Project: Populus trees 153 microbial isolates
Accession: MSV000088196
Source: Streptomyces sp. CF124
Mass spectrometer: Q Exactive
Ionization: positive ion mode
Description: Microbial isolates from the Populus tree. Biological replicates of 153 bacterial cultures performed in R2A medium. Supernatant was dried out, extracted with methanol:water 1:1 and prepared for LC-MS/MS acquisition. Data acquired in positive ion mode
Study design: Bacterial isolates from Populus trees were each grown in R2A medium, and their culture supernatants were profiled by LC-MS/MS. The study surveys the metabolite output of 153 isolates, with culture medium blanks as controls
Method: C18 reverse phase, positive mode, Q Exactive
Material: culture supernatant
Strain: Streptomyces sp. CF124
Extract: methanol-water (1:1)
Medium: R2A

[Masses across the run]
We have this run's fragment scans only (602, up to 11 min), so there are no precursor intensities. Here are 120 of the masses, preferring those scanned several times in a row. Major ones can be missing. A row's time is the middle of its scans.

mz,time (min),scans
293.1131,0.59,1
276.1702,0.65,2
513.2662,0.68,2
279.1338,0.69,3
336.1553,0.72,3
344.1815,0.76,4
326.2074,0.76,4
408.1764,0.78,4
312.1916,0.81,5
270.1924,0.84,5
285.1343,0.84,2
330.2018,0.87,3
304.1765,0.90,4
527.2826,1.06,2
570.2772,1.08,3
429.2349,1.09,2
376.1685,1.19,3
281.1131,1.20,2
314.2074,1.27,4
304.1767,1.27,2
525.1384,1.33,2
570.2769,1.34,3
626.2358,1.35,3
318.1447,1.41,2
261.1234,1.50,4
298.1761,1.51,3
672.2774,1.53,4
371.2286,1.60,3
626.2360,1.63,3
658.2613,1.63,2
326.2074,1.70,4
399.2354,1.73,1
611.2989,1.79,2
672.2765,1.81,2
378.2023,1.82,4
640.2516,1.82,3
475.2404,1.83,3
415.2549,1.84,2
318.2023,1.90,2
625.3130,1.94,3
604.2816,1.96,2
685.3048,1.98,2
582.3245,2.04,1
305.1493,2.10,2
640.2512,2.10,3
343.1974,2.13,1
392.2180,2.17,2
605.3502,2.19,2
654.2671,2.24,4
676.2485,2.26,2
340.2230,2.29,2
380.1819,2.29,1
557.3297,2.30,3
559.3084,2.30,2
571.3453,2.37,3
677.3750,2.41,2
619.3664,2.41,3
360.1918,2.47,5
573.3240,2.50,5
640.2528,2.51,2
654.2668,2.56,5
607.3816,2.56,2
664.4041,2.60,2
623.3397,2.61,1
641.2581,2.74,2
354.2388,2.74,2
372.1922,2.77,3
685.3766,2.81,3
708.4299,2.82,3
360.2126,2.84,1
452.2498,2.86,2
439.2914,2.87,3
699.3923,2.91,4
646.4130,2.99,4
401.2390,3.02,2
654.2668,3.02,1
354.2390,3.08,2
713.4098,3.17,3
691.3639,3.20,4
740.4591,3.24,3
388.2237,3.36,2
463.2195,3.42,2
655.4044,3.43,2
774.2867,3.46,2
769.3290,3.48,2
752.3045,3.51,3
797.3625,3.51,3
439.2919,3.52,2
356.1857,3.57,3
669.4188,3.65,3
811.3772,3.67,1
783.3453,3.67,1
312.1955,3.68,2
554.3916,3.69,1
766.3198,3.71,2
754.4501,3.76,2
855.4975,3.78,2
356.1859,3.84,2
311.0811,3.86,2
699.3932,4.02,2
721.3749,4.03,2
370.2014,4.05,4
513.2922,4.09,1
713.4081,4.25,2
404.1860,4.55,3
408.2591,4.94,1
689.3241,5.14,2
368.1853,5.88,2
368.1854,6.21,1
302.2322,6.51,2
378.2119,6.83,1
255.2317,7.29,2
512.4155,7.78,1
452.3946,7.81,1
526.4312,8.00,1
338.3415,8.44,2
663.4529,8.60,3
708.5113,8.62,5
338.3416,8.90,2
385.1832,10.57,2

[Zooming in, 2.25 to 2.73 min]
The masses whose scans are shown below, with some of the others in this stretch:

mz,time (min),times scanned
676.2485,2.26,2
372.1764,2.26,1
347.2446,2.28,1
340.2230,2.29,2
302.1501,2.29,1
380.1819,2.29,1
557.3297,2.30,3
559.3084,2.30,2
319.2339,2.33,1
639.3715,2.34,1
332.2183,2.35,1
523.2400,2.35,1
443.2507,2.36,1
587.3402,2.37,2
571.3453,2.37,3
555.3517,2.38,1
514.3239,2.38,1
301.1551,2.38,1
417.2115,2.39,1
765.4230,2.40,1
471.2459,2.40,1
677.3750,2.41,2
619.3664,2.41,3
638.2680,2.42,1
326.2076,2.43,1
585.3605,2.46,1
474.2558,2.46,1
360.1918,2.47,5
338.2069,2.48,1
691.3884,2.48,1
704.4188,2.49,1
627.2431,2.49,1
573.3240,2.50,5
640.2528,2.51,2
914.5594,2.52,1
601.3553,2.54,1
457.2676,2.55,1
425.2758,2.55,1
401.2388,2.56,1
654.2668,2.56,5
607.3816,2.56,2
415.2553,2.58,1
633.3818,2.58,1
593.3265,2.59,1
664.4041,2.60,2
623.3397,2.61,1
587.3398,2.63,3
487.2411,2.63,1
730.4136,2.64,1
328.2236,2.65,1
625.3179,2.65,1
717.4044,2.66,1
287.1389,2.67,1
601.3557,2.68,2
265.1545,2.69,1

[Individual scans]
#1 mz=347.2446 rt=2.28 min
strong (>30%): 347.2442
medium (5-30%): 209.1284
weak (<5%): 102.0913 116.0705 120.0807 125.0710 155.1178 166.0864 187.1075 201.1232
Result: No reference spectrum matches. No formula scored well. Fragments with one fitting formula: 155.1178 C8H15N2O+, 125.0710 C6H9N2O+, 120.0807 C8H10N+, 116.0705 C5H10NO2+, 102.0913 C5H12NO+.

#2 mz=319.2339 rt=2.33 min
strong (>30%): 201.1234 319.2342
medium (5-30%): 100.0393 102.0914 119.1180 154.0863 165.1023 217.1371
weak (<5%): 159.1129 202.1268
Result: Likely formula C14H30N4O4 ([M+H]+, ion C14H31N4O4+). (p = 0.90).
Peak formulas, by exact mass:
- 319.2342 C14H31N4O4+ precursor
- 201.1234 C9H17N2O3+ (C5H14N2O lost)
- 165.1023 C9H13N2O+
- 159.1129 C7H15N2O2+ (C7H16N2O2 lost)
- 154.0863 C8H12NO2+
- 119.1180 C5H15N2O+
- 102.0914 C5H12NO+
- 100.0393 C4H6NO2+
Candidates for C14H30N4O4 [M+H]+, with the chance of each:
- 0.15 NCCCCCN(O)C(=O)CCC(=O)NCCCCCNO (in silico)
- 0.06 NCCCCCN(O)C(=O)CCC(=O)N(O)CCCCCN (in silico)
- 0.79 none of these

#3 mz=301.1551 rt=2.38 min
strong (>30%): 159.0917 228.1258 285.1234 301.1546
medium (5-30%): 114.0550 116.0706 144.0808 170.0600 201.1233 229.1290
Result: Tentative composition C17H21N2O3+. (p = 0.63).
Peak formulas, by exact mass:
- 301.1546 C17H21N2O3+ precursor
- 285.1234 C16H17N2O3+ (CH4 lost)
- 228.1258 C14H16N2O+•
- 201.1233 C9H17N2O3+ (C8H4 lost)
- 170.0600 C11H8NO+ (C6H13NO2 lost)
- 159.0917 C10H11N2+ (C7H10O3 lost)
- 144.0808 C10H10N+ (C7H11NO3 lost)
- 116.0706 C5H10NO2+ (C12H11NO lost)
- 114.0550 C5H8NO2+ (C12H13NO lost)

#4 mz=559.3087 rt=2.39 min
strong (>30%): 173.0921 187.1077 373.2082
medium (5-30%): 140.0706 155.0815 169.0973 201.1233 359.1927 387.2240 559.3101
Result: Likely formula C24H42N6O9 ([M+H]+, ion C24H43N6O9+). (p = 0.99). Class: Macrolactams.
Peak formulas, by exact mass:
- 559.3101 C24H43N6O9+ precursor
- 387.2240 C17H31N4O6+ (C7H12N2O3 lost)
- 373.2082 C16H29N4O6+ (C8H14N2O3 lost)
- 359.1927 C15H27N4O6+
- 201.1233 C9H17N2O3+
- 187.1077 C8H15N2O3+
- 173.0921 C7H13N2O3+
- 169.0973 C8H13N2O2+
- 155.0815 C7H11N2O2+
- 140.0706 C7H10NO2+
Candidates for C24H42N6O9 [M+H]+, with the chance of each:
- 0.10 Desferrioxamine X2, O=C1CCC(=O)N(O)CCCCNC(=O)CCC(=O)N(O)CCCCNC(=O)CCC(=O)N(O)CCCCN1
- 0.90 none of these

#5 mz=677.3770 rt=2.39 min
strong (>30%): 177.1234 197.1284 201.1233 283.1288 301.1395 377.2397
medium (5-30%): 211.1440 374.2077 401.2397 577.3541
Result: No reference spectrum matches. Tentative formulas, best first: C37H54N2NaO8+, score 0.08.

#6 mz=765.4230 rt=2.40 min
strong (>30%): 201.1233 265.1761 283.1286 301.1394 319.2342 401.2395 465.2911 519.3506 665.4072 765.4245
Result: Tentative composition C33H61N6O14+. (p = 0.82).
Peak formulas, by exact mass:
- 765.4245 C33H61N6O14+ precursor
- 665.4072 C29H57N6O11+ (C4H4O3 lost)
- 519.3506 C23H47N6O7+
- 465.2911 C20H41N4O8+
- 319.2342 C14H31N4O4+
- 301.1394 C13H21N2O6+
- 283.1286 C13H19N2O5+
- 201.1233 C9H17N2O3+

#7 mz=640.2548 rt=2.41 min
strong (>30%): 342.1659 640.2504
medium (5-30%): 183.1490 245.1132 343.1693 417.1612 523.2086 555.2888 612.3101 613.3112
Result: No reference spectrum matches. No formula scored well.

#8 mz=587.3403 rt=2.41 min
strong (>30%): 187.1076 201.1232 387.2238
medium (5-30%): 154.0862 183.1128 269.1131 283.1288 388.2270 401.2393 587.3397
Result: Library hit: desmethylenylnocardamine; C26H46N6O9; [M+H]+; O=C1CCC(=O)N(O)CCCCCNC(=O)CCC(=O)N(O)CCCCNC(=O)CCC(=O)N(O)CCCCCN1. Isomers are not excluded.
Peak formulas, by exact mass:
- 587.3397 C26H47N6O9+ precursor
- 401.2393 C18H33N4O6+ (C8H14N2O3 lost)
- 387.2238 C17H31N4O6+
- 283.1288 C13H19N2O5+
- 269.1131 C12H17N2O5+
- 201.1232 C9H17N2O3+
- 187.1076 C8H15N2O3+
- 183.1128 C9H15N2O2+
- 154.0862 C8H12NO2+

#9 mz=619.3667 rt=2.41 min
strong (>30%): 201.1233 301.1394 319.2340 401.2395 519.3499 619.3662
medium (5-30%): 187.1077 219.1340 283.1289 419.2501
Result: Likely Desferrioxamine G1, NCCCCCN(O)C(=O)CCC(O)=NCCCCCN(O)C(=O)CCC(O)=NCCCCCN(O)C(=O)CCC(=O)O or a close isomer (C27H50N6O10, [M+H]+). (p = 0.78). Class: Fatty Acyls.
Peak formulas, by exact mass:
- 619.3662 C27H51N6O10+ precursor
- 519.3499 C23H47N6O7+ (C4H4O3 lost)
- 419.2501 C18H35N4O7+
- 319.2340 C14H31N4O4+
- 301.1394 C13H21N2O6+
- 283.1289 C13H19N2O5+
- 219.1340 C9H19N2O4+
- 201.1233 C9H17N2O3+
- 187.1077 C8H15N2O3+
Candidates for C27H50N6O10 [M+H]+, with the chance of each:
- 0.48 Desferrioxamine G1, NCCCCCN(O)C(=O)CCC(O)=NCCCCCN(O)C(=O)CCC(O)=NCCCCCN(O)C(=O)CCC(=O)O
- 0.52 none of these

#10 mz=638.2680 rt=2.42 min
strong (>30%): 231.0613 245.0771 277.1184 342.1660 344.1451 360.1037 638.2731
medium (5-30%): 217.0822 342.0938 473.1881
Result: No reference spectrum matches. No formula scored well.

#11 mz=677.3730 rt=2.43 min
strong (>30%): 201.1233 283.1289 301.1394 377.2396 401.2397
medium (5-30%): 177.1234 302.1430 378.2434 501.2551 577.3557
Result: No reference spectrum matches. No formula scored well.

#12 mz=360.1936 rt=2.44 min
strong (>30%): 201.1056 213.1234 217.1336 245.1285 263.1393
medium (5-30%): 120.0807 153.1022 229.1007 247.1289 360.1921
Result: Likely Phe-Pro-Pro, NC(Cc1ccccc1)C(=O)N1CCCC1C(=O)N1CCCC1C(=O)O or a close isomer (C19H25N3O4, [M+H]+). (p = 0.73).
Peak formulas, by exact mass:
- 360.1921 C19H26N3O4+ precursor
- 263.1393 C14H19N2O3+ (C5H7NO lost)
- 245.1285 C14H17N2O2+ (C5H9NO2 lost)
- 229.1007 C18H13+
- 217.1336 C13H17N2O+ (C6H9NO3 lost)
- 213.1234 C10H17N2O3+ (C9H9NO lost)
- 153.1022 C8H13N2O+
- 120.0807 C8H10N+

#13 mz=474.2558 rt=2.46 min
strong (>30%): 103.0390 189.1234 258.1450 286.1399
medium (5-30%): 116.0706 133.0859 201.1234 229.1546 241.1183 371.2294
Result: Likely formula C20H35N5O8 ([M+H]+, ion C20H36N5O8+). (p = 0.86).
Peak formulas, by exact mass:
- 371.2294 C17H31N4O5+ (C3H5NO3 lost)
- 286.1399 C12H20N3O5+ (C8H16N2O3 lost)
- 258.1450 C11H20N3O4+
- 241.1183 C11H17N2O4+
- 229.1546 C11H21N2O3+
- 201.1234 C9H17N2O3+
- 189.1234 C8H17N2O3+
- 133.0859 C6H13O3+
- 116.0706 C5H10NO2+
- 103.0390 C4H7O3+

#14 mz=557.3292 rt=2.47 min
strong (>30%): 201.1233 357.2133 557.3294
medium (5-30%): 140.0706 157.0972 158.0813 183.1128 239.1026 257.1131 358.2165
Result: Likely formula C25H44N6O8 ([M+H]+, ion C25H45N6O8+). (p = 0.98).
Peak formulas, by exact mass:
- 557.3294 C25H45N6O8+ precursor
- 357.2133 C16H29N4O5+
- 257.1131 C11H17N2O5+
- 239.1026 C11H15N2O4+
- 201.1233 C9H17N2O3+
- 183.1128 C9H15N2O2+
- 158.0813 C7H12NO3+
- 157.0972 C7H13N2O2+
- 140.0706 C7H10NO2+

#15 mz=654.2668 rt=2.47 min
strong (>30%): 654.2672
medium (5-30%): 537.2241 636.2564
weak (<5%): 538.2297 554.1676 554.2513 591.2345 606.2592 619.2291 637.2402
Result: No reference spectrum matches. Tentative formulas, best first: C34H44N3O6S2+, score 0.12. Mass differences fit NH3 to 637.2402, H2O to 636.2564, H2O + NH3 to 619.2291.

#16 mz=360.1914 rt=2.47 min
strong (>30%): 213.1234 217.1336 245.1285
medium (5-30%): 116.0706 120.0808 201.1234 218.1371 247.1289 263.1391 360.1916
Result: Likely Phe-Pro-Pro, NC(Cc1ccccc1)C(=O)N1CCCC1C(=O)N1CCCC1C(=O)O or a close isomer (C19H25N3O4, [M+H]+). (p = 0.73).
Peak formulas, by exact mass:
- 360.1916 C19H26N3O4+ precursor
- 263.1391 C14H19N2O3+ (C5H7NO lost)
- 245.1285 C14H17N2O2+ (C5H9NO2 lost)
- 217.1336 C13H17N2O+ (C6H9NO3 lost)
- 213.1234 C10H17N2O3+ (C9H9NO lost)
- 201.1234 C9H17N2O3+ (C10H9NO lost)
- 120.0808 C8H10N+
- 116.0706 C5H10NO2+

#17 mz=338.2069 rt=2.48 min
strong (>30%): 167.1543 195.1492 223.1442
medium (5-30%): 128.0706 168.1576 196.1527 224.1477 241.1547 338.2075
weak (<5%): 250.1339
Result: Likely formula C17H27N3O4 ([M+H]+, ion C17H28N3O4+). (p = 0.89).
Peak formulas, by exact mass:
- 338.2075 C17H28N3O4+ precursor
- 241.1547 C12H21N2O3+ (C5H7NO lost)
- 223.1442 C12H19N2O2+ (C5H9NO2 lost)
- 195.1492 C11H19N2O+ (C6H9NO3 lost)
- 167.1543 C10H19N2+ (C7H9NO4 lost)
- 128.0706 C6H10NO2+

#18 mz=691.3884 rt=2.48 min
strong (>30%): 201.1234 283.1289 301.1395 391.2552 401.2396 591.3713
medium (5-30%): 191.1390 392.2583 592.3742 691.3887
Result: Tentative composition C30H55N6O12+. A better scan would help confirm this. (p = 0.69).
Peak formulas, by exact mass:
- 691.3887 C30H55N6O12+ precursor
- 591.3713 C26H51N6O9+ (C4H4O3 lost)
- 391.2552 C17H35N4O6+
- 301.1395 C13H21N2O6+
- 283.1289 C13H19N2O5+
- 201.1234 C9H17N2O3+
- 191.1390 C8H19N2O3+

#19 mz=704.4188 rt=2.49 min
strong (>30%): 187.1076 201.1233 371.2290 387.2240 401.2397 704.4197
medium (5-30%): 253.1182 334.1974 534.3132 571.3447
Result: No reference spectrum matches. No formula scored well.

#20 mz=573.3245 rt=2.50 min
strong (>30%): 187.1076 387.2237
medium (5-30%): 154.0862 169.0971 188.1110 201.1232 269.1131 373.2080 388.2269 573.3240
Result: Putatively 1,11,21-trihydroxy-1,6,11,16,21,26-hexazacyclohentriacontane-2,5,12,15,22,25-hexone (C25H44N6O9, [M+H]+): O=C1CCC(=O)N(O)CCCCCNC(=O)CCC(=O)N(O)CCCCNC(=O)CCC(=O)N(O)CCCCN1.
Peak formulas, by exact mass:
- 573.3240 C25H45N6O9+ precursor
- 387.2237 C17H31N4O6+ (C8H14N2O3 lost)
- 373.2080 C16H29N4O6+
- 269.1131 C12H17N2O5+
- 201.1232 C9H17N2O3+
- 187.1076 C8H15N2O3+
- 169.0971 C8H13N2O2+
- 154.0862 C8H12NO2+

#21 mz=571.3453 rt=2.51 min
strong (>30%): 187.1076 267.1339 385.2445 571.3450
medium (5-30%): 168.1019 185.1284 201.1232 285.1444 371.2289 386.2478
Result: Likely formula C26H46N6O8 ([M+H]+, ion C26H47N6O8+). (p = 0.99).
Peak formulas, by exact mass:
- 571.3450 C26H47N6O8+ precursor
- 385.2445 C18H33N4O5+ (C8H14N2O3 lost)
- 371.2289 C17H31N4O5+
- 285.1444 C13H21N2O5+
- 267.1339 C13H19N2O4+
- 201.1232 C9H17N2O3+
- 187.1076 C8H15N2O3+
- 185.1284 C9H17N2O2+
- 168.1019 C9H14NO2+

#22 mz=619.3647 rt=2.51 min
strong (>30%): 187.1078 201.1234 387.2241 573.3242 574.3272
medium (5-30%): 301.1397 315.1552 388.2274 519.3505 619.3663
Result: Likely formula C27H50N6O10 ([M+H]+, ion C27H51N6O10+). A better scan would help confirm this. (p = 0.84).
Peak formulas, by exact mass:
- 619.3663 C27H51N6O10+ precursor
- 573.3242 C25H45N6O9+ (C2H6O lost)
- 519.3505 C23H47N6O7+ (C4H4O3 lost)
- 387.2241 C17H31N4O6+
- 201.1234 C9H17N2O3+
- 187.1078 C8H15N2O3+
Candidates for C27H50N6O10 [M+H]+, with the chance of each:
- 0.25 Desferrioxamine G1, NCCCCCN(O)C(=O)CCC(O)=NCCCCCN(O)C(=O)CCC(O)=NCCCCCN(O)C(=O)CCC(=O)O
- 0.75 none of these

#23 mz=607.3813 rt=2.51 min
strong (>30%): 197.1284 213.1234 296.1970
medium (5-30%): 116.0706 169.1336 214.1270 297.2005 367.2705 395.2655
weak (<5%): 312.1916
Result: [M+H]+ of C30H50N6O7; a weak lead is CC(C)C(NC(=O)C1CCCN1)C(=O)NC(C(=O)NC(C(=O)N1CCCC1C(=O)N1CCCC1C(=O)O)C(C)C)C(C)C or something close to it. (p = 0.65). Class: Polypeptides.
Peak formulas, by exact mass:
- 395.2655 C20H35N4O4+
- 367.2705 C19H35N4O3+
- 296.1970 C15H26N3O3+
- 213.1234 C10H17N2O3+
- 197.1284 C10H17N2O2+
- 169.1336 C9H17N2O+
- 116.0706 C5H10NO2+

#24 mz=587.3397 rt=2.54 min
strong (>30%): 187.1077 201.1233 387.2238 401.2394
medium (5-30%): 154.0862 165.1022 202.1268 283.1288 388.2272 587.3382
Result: [M+H]+, C26H46N6O9, O=C1CCC(=O)N(O)CCCCCNC(=O)CCC(=O)N(O)CCCCNC(=O)CCC(=O)N(O)CCCCCN1, desmethylenylnocardamine [level 2].
Peak formulas, by exact mass:
- 587.3382 C26H47N6O9+ precursor
- 401.2394 C18H33N4O6+ (C8H14N2O3 lost)
- 387.2238 C17H31N4O6+
- 283.1288 C13H19N2O5+
- 201.1233 C9H17N2O3+
- 187.1077 C8H15N2O3+
- 165.1022 C9H13N2O+
- 154.0862 C8H12NO2+

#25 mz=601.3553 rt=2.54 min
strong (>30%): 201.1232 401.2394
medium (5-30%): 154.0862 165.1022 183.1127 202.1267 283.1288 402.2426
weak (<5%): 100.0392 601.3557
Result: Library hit: deferrioxamine E; C27H48N6O9; [M+H]+; O=C1CCC(=O)N(O)CCCCCNC(=O)CCC(=O)N(O)CCCCCNC(=O)CCC(=O)N(O)CCCCCN1.
Peak formulas, by exact mass:
- 601.3557 C27H49N6O9+ precursor
- 401.2394 C18H33N4O6+
- 283.1288 C13H19N2O5+
- 201.1232 C9H17N2O3+
- 183.1127 C9H15N2O2+
- 165.1022 C9H13N2O+
- 154.0862 C8H12NO2+
- 100.0392 C4H6NO2+

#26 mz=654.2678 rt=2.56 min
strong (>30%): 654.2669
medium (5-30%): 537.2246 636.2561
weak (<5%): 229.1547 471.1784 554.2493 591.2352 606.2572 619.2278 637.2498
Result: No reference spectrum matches. No formula scored well. Mass differences fit H2O to 636.2561.

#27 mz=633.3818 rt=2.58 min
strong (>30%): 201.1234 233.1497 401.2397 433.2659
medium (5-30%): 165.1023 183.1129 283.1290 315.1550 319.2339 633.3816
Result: Likely formula C28H52N6O10 ([M+H]+, ion C28H53N6O10+). (p = 0.97).
Peak formulas, by exact mass:
- 633.3816 C28H53N6O10+ precursor
- 433.2659 C19H37N4O7+
- 401.2397 C18H33N4O6+
- 319.2339 C14H31N4O4+
- 315.1550 C14H23N2O6+
- 283.1290 C13H19N2O5+
- 233.1497 C10H21N2O4+
- 201.1234 C9H17N2O3+
- 183.1129 C9H15N2O2+
- 165.1023 C9H13N2O+

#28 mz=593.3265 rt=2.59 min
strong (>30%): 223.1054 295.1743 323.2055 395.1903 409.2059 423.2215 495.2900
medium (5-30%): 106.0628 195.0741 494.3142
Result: Likely formula C26H46N6O8 ([M+Na]+, ion C26H46N6NaO8+). This ion alone may not settle the call. (p = 0.73).
Peak formulas, by exact mass:
- 495.2900 C21H40N6NaO6+ (C5H6O2 lost)
- 423.2215 C18H32N4NaO6+ (C8H14N2O2 lost)
- 409.2059 C17H30N4NaO6+ (C9H16N2O2 lost)
- 395.1903 C16H28N4NaO6+ (C10H18N2O2 lost)
- 223.1054 C9H16N2NaO3+
- 195.0741 C7H12N2NaO3+
- 106.0628 C5H9NNa+

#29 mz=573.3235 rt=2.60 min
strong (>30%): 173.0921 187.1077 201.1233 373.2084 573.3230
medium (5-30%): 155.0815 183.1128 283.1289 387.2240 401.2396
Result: Likely formula C25H44N6O9 ([M+H]+, ion C25H45N6O9+). (p = 0.99). Class: Macrolactams.
Peak formulas, by exact mass:
- 573.3230 C25H45N6O9+ precursor
- 401.2396 C18H33N4O6+ (C7H12N2O3 lost)
- 387.2240 C17H31N4O6+ (C8H14N2O3 lost)
- 373.2084 C16H29N4O6+
- 283.1289 C13H19N2O5+
- 201.1233 C9H17N2O3+
- 187.1077 C8H15N2O3+
- 183.1128 C9H15N2O2+
- 173.0921 C7H13N2O3+
- 155.0815 C7H11N2O2+
Candidates for C25H44N6O9 [M+H]+, with the chance of each:
- 0.18 O=C1CCC(=O)N(O)CCCCCNC(=O)CCC(=O)N(O)CCCCNC(=O)CCC(=O)N(O)CCCCN1
- 0.07 O=C1CCC(=O)N(O)CCCCCNC(=O)CCC(=O)N(O)CCCNC(=O)CCC(=O)N(O)CCCCCN1 (in silico)
- 0.75 none of these

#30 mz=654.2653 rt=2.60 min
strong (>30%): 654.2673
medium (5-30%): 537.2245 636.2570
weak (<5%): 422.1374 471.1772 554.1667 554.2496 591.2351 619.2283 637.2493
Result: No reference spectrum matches. No formula scored well. Mass differences fit H2O + NH3 to 619.2283.

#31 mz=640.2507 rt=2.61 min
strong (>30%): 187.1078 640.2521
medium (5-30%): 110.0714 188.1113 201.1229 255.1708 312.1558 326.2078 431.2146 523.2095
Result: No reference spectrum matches. Tentative formulas, best first: C32H38N3O11+, score 0.09. Fragments with one fitting formula: 110.0714 C5H8N3+.

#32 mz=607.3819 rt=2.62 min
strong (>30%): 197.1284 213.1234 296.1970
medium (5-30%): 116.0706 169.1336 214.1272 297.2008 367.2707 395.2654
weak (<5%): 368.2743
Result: [M+H]+ of C30H50N6O7; a weak lead is CC(C)C(NC(=O)C1CCCN1)C(=O)NC(C(=O)NC(C(=O)N1CCCC1C(=O)N1CCCC1C(=O)O)C(C)C)C(C)C or something close to it. (p = 0.65). Class: Polypeptides.
Peak formulas, by exact mass:
- 395.2654 C20H35N4O4+
- 367.2707 C19H35N4O3+
- 296.1970 C15H26N3O3+
- 213.1234 C10H17N2O3+
- 197.1284 C10H17N2O2+
- 169.1336 C9H17N2O+
- 116.0706 C5H10NO2+

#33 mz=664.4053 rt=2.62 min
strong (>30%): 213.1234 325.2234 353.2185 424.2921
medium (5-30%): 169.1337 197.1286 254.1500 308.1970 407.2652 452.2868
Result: Likely formula C32H53N7O8 ([M+H]+, ion C32H54N7O8+). (p = 0.97). Class: Polypeptides.
Peak formulas, by exact mass:
- 452.2868 C22H38N5O5+
- 353.2185 C17H29N4O4+
- 325.2234 C16H29N4O3+
- 308.1970 C16H26N3O3+
- 254.1500 C12H20N3O3+
- 213.1234 C10H17N2O3+
- 197.1286 C10H17N2O2+
- 169.1337 C9H17N2O+

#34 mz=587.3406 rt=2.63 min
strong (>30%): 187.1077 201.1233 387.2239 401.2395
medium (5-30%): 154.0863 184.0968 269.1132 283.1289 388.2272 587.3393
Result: desmethylenylnocardamine, C26H46N6O9, [M+H]+, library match (level 2). SMILES O=C1CCC(=O)N(O)CCCCCNC(=O)CCC(=O)N(O)CCCCNC(=O)CCC(=O)N(O)CCCCCN1.
Peak formulas, by exact mass:
- 587.3393 C26H47N6O9+ precursor
- 401.2395 C18H33N4O6+ (C8H14N2O3 lost)
- 387.2239 C17H31N4O6+
- 283.1289 C13H19N2O5+
- 269.1132 C12H17N2O5+
- 201.1233 C9H17N2O3+
- 187.1077 C8H15N2O3+
- 184.0968 C9H14NO3+
- 154.0863 C8H12NO2+

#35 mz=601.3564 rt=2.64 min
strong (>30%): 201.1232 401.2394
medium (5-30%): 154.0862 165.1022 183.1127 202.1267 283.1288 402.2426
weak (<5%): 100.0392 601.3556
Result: Putatively deferrioxamine E (C27H48N6O9, [M+H]+): C1CCCN(O)C(=O)CCC(=O)NCCCCCN(O)C(=O)CCC(=O)NCCCCCN(O)C(=O)CCC(=O)NC1.
Peak formulas, by exact mass:
- 601.3556 C27H49N6O9+ precursor
- 401.2394 C18H33N4O6+
- 283.1288 C13H19N2O5+
- 201.1232 C9H17N2O3+
- 183.1127 C9H15N2O2+
- 165.1022 C9H13N2O+
- 154.0862 C8H12NO2+
- 100.0392 C4H6NO2+

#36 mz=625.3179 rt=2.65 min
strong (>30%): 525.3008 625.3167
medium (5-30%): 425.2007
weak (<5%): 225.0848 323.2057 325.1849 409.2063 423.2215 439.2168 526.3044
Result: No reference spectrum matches. No formula scored well.

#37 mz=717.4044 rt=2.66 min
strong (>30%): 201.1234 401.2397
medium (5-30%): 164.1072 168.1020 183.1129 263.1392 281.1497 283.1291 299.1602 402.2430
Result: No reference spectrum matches. No formula scored well. Fragments with one fitting formula: 164.1072 C10H14NO+.

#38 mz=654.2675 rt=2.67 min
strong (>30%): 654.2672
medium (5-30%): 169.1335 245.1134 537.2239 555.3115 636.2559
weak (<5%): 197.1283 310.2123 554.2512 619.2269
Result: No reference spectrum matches. No formula scored well. Mass differences fit H2O to 636.2559. Fragments with one fitting formula: 169.1335 C9H17N2O+.

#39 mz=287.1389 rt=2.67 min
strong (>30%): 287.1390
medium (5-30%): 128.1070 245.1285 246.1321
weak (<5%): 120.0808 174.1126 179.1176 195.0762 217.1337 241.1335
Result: Likely formula C16H18N2O3 ([M+H]+, ion C16H19N2O3+). (p = 0.70).
Peak formulas, by exact mass:
- 287.1390 C16H19N2O3+ precursor
- 245.1285 C14H17N2O2+ (C2H2O lost)
- 241.1335 C15H17N2O+ (CH2O2 lost)
- 217.1337 C13H17N2O+ (C3H2O2 lost)
- 195.0762 C9H11N2O3+ (C7H8 lost)
- 128.1070 C7H14NO+ (C9H5NO2 lost)
- 120.0808 C8H10N+ (C8H9NO3 lost)
Candidates for C16H18N2O3 [M+H]+, with the chance of each:
- 0.14 CC(=O)N1C(=O)C2CCCN2C(=O)C1Cc1ccccc1 (in silico)
- 0.86 none of these

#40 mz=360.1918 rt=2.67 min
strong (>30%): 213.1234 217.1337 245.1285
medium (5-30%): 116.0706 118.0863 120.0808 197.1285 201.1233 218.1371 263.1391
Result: [M+H]+ of C19H25N3O4; a weak lead is Pro-Phe-Pro, O=C(NC(Cc1ccccc1)C(=O)N1CCCC1C(=O)O)C1CCCN1 or something close to it. (p = 0.51). Class: Polypeptides.
Peak formulas, by exact mass:
- 263.1391 C14H19N2O3+ (C5H7NO lost)
- 245.1285 C14H17N2O2+ (C5H9NO2 lost)
- 217.1337 C13H17N2O+ (C6H9NO3 lost)
- 213.1234 C10H17N2O3+ (C9H9NO lost)
- 201.1233 C9H17N2O3+ (C10H9NO lost)
- 197.1285 C10H17N2O2+ (C9H9NO2 lost)
- 120.0808 C8H10N+
- 118.0863 C5H12NO2+
- 116.0706 C5H10NO2+
Candidates for C19H25N3O4 [M+H]+, with the chance of each:
- 0.28 Pro-Phe-Pro, O=C(NC(Cc1ccccc1)C(=O)N1CCCC1C(=O)O)C1CCCN1
- 0.22 Phe-Pro-Pro, NC(Cc1ccccc1)C(=O)N1CCCC1C(=O)N1CCCC1C(=O)O
- 0.50 none of these

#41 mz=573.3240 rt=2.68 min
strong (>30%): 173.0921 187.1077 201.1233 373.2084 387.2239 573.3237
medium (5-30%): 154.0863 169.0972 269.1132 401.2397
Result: Likely formula C25H44N6O9 ([M+H]+, ion C25H45N6O9+). (p = 0.95).
Peak formulas, by exact mass:
- 573.3237 C25H45N6O9+ precursor
- 401.2397 C18H33N4O6+ (C7H12N2O3 lost)
- 387.2239 C17H31N4O6+ (C8H14N2O3 lost)
- 373.2084 C16H29N4O6+
- 269.1132 C12H17N2O5+
- 201.1233 C9H17N2O3+
- 187.1077 C8H15N2O3+
- 173.0921 C7H13N2O3+
- 169.0972 C8H13N2O2+
- 154.0863 C8H12NO2+
Candidates for C25H44N6O9 [M+H]+, with the chance of each:
- 0.18 O=C1CCC(=O)N(O)CCCCCNC(=O)CCC(=O)N(O)CCCCNC(=O)CCC(=O)N(O)CCCCN1
- 0.07 O=C1CCC(=O)N(O)CCCCCNC(=O)CCC(=O)N(O)CCCNC(=O)CCC(=O)N(O)CCCCCN1 (in silico)
- 0.75 none of these

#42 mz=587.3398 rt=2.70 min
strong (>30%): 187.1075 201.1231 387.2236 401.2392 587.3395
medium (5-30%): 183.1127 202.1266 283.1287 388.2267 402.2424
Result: Level 2: desmethylenylnocardamine | C26H46N6O9 | [M+H]+ | O=C1CCC(=O)N(O)CCCCCNC(=O)CCC(=O)N(O)CCCCNC(=O)CCC(=O)N(O)CCCCCN1.
Peak formulas, by exact mass:
- 587.3395 C26H47N6O9+ precursor
- 401.2392 C18H33N4O6+ (C8H14N2O3 lost)
- 387.2236 C17H31N4O6+
- 283.1287 C13H19N2O5+
- 201.1231 C9H17N2O3+
- 187.1075 C8H15N2O3+
- 183.1127 C9H15N2O2+

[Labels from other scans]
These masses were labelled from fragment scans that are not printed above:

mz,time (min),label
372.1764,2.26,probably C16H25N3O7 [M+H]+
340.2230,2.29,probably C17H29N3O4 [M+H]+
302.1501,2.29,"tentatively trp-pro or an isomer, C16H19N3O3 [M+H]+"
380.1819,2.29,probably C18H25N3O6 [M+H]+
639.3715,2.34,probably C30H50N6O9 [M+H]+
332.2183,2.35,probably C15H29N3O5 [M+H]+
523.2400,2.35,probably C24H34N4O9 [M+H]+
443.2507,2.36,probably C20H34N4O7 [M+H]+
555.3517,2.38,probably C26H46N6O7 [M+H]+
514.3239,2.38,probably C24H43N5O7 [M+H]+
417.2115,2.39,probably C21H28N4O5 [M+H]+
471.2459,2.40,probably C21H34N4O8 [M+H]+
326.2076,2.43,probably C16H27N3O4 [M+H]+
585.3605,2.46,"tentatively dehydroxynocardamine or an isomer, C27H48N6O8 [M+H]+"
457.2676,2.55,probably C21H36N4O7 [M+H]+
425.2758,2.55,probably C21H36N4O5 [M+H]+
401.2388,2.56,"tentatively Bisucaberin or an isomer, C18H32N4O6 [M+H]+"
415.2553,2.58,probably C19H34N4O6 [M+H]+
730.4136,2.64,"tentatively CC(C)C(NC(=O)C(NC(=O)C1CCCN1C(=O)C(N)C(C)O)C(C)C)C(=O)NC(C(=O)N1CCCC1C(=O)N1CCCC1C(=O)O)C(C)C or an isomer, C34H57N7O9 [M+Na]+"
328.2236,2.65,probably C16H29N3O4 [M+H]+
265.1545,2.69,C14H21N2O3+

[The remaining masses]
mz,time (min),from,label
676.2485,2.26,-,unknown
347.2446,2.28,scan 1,unknown
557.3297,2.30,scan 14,probably C25H44N6O8 [M+H]+
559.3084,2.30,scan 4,probably C24H42N6O9 [M+H]+
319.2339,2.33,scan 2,probably C14H30N4O4 [M+H]+
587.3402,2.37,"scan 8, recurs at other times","putatively desmethylenylnocardamine, C26H46N6O9 [M+H]+ (perhaps background, or a peak's tail)"
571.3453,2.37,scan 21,probably C26H46N6O8 [M+H]+
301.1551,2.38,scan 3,tentatively C17H21N2O3+
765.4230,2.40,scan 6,tentatively C33H61N6O14+
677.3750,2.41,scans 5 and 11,unknown
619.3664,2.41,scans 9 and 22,"likely Desferrioxamine G1 or an isomer, C27H50N6O10 [M+H]+"
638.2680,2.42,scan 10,unknown
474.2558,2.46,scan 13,probably C20H35N5O8 [M+H]+
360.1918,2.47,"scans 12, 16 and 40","likely Phe-Pro-Pro or an isomer, C19H25N3O4 [M+H]+"
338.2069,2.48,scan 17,probably C17H27N3O4 [M+H]+
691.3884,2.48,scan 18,tentatively C30H55N6O12+
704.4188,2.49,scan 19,unknown
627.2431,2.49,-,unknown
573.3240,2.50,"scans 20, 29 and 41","putatively 1,11,21-trihydroxy-1,6,11,16,21,26-hexazacyclohentriacontane-2,5,12,15,22,25-hexone, C25H44N6O9 [M+H]+"
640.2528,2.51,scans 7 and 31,unknown
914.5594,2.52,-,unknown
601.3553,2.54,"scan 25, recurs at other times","putatively deferrioxamine E, C27H48N6O9 [M+H]+ (perhaps background, or a peak's tail)"
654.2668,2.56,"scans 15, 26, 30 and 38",unknown
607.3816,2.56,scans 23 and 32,"tentatively CC(C)C(NC(=O)C1CCCN1)C(=O)NC(C(=O)NC(C(=O)N1CCCC1C(=O)N1CCCC1C(=O)O)C(C)C)C(C)C or an isomer, C30H50N6O7 [M+H]+"
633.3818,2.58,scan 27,probably C28H52N6O10 [M+H]+
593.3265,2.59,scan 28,probably C26H46N6O8 [M+Na]+
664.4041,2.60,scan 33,probably C32H53N7O8 [M+H]+
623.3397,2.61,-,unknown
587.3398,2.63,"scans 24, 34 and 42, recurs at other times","putatively desmethylenylnocardamine, C26H46N6O9 [M+H]+ (perhaps background, or a peak's tail)"
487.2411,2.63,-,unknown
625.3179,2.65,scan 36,unknown
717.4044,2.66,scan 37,unknown
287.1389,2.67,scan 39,probably C16H18N2O3 [M+H]+
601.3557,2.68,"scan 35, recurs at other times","putatively deferrioxamine E, C27H48N6O9 [M+H]+ (perhaps background, or a peak's tail)"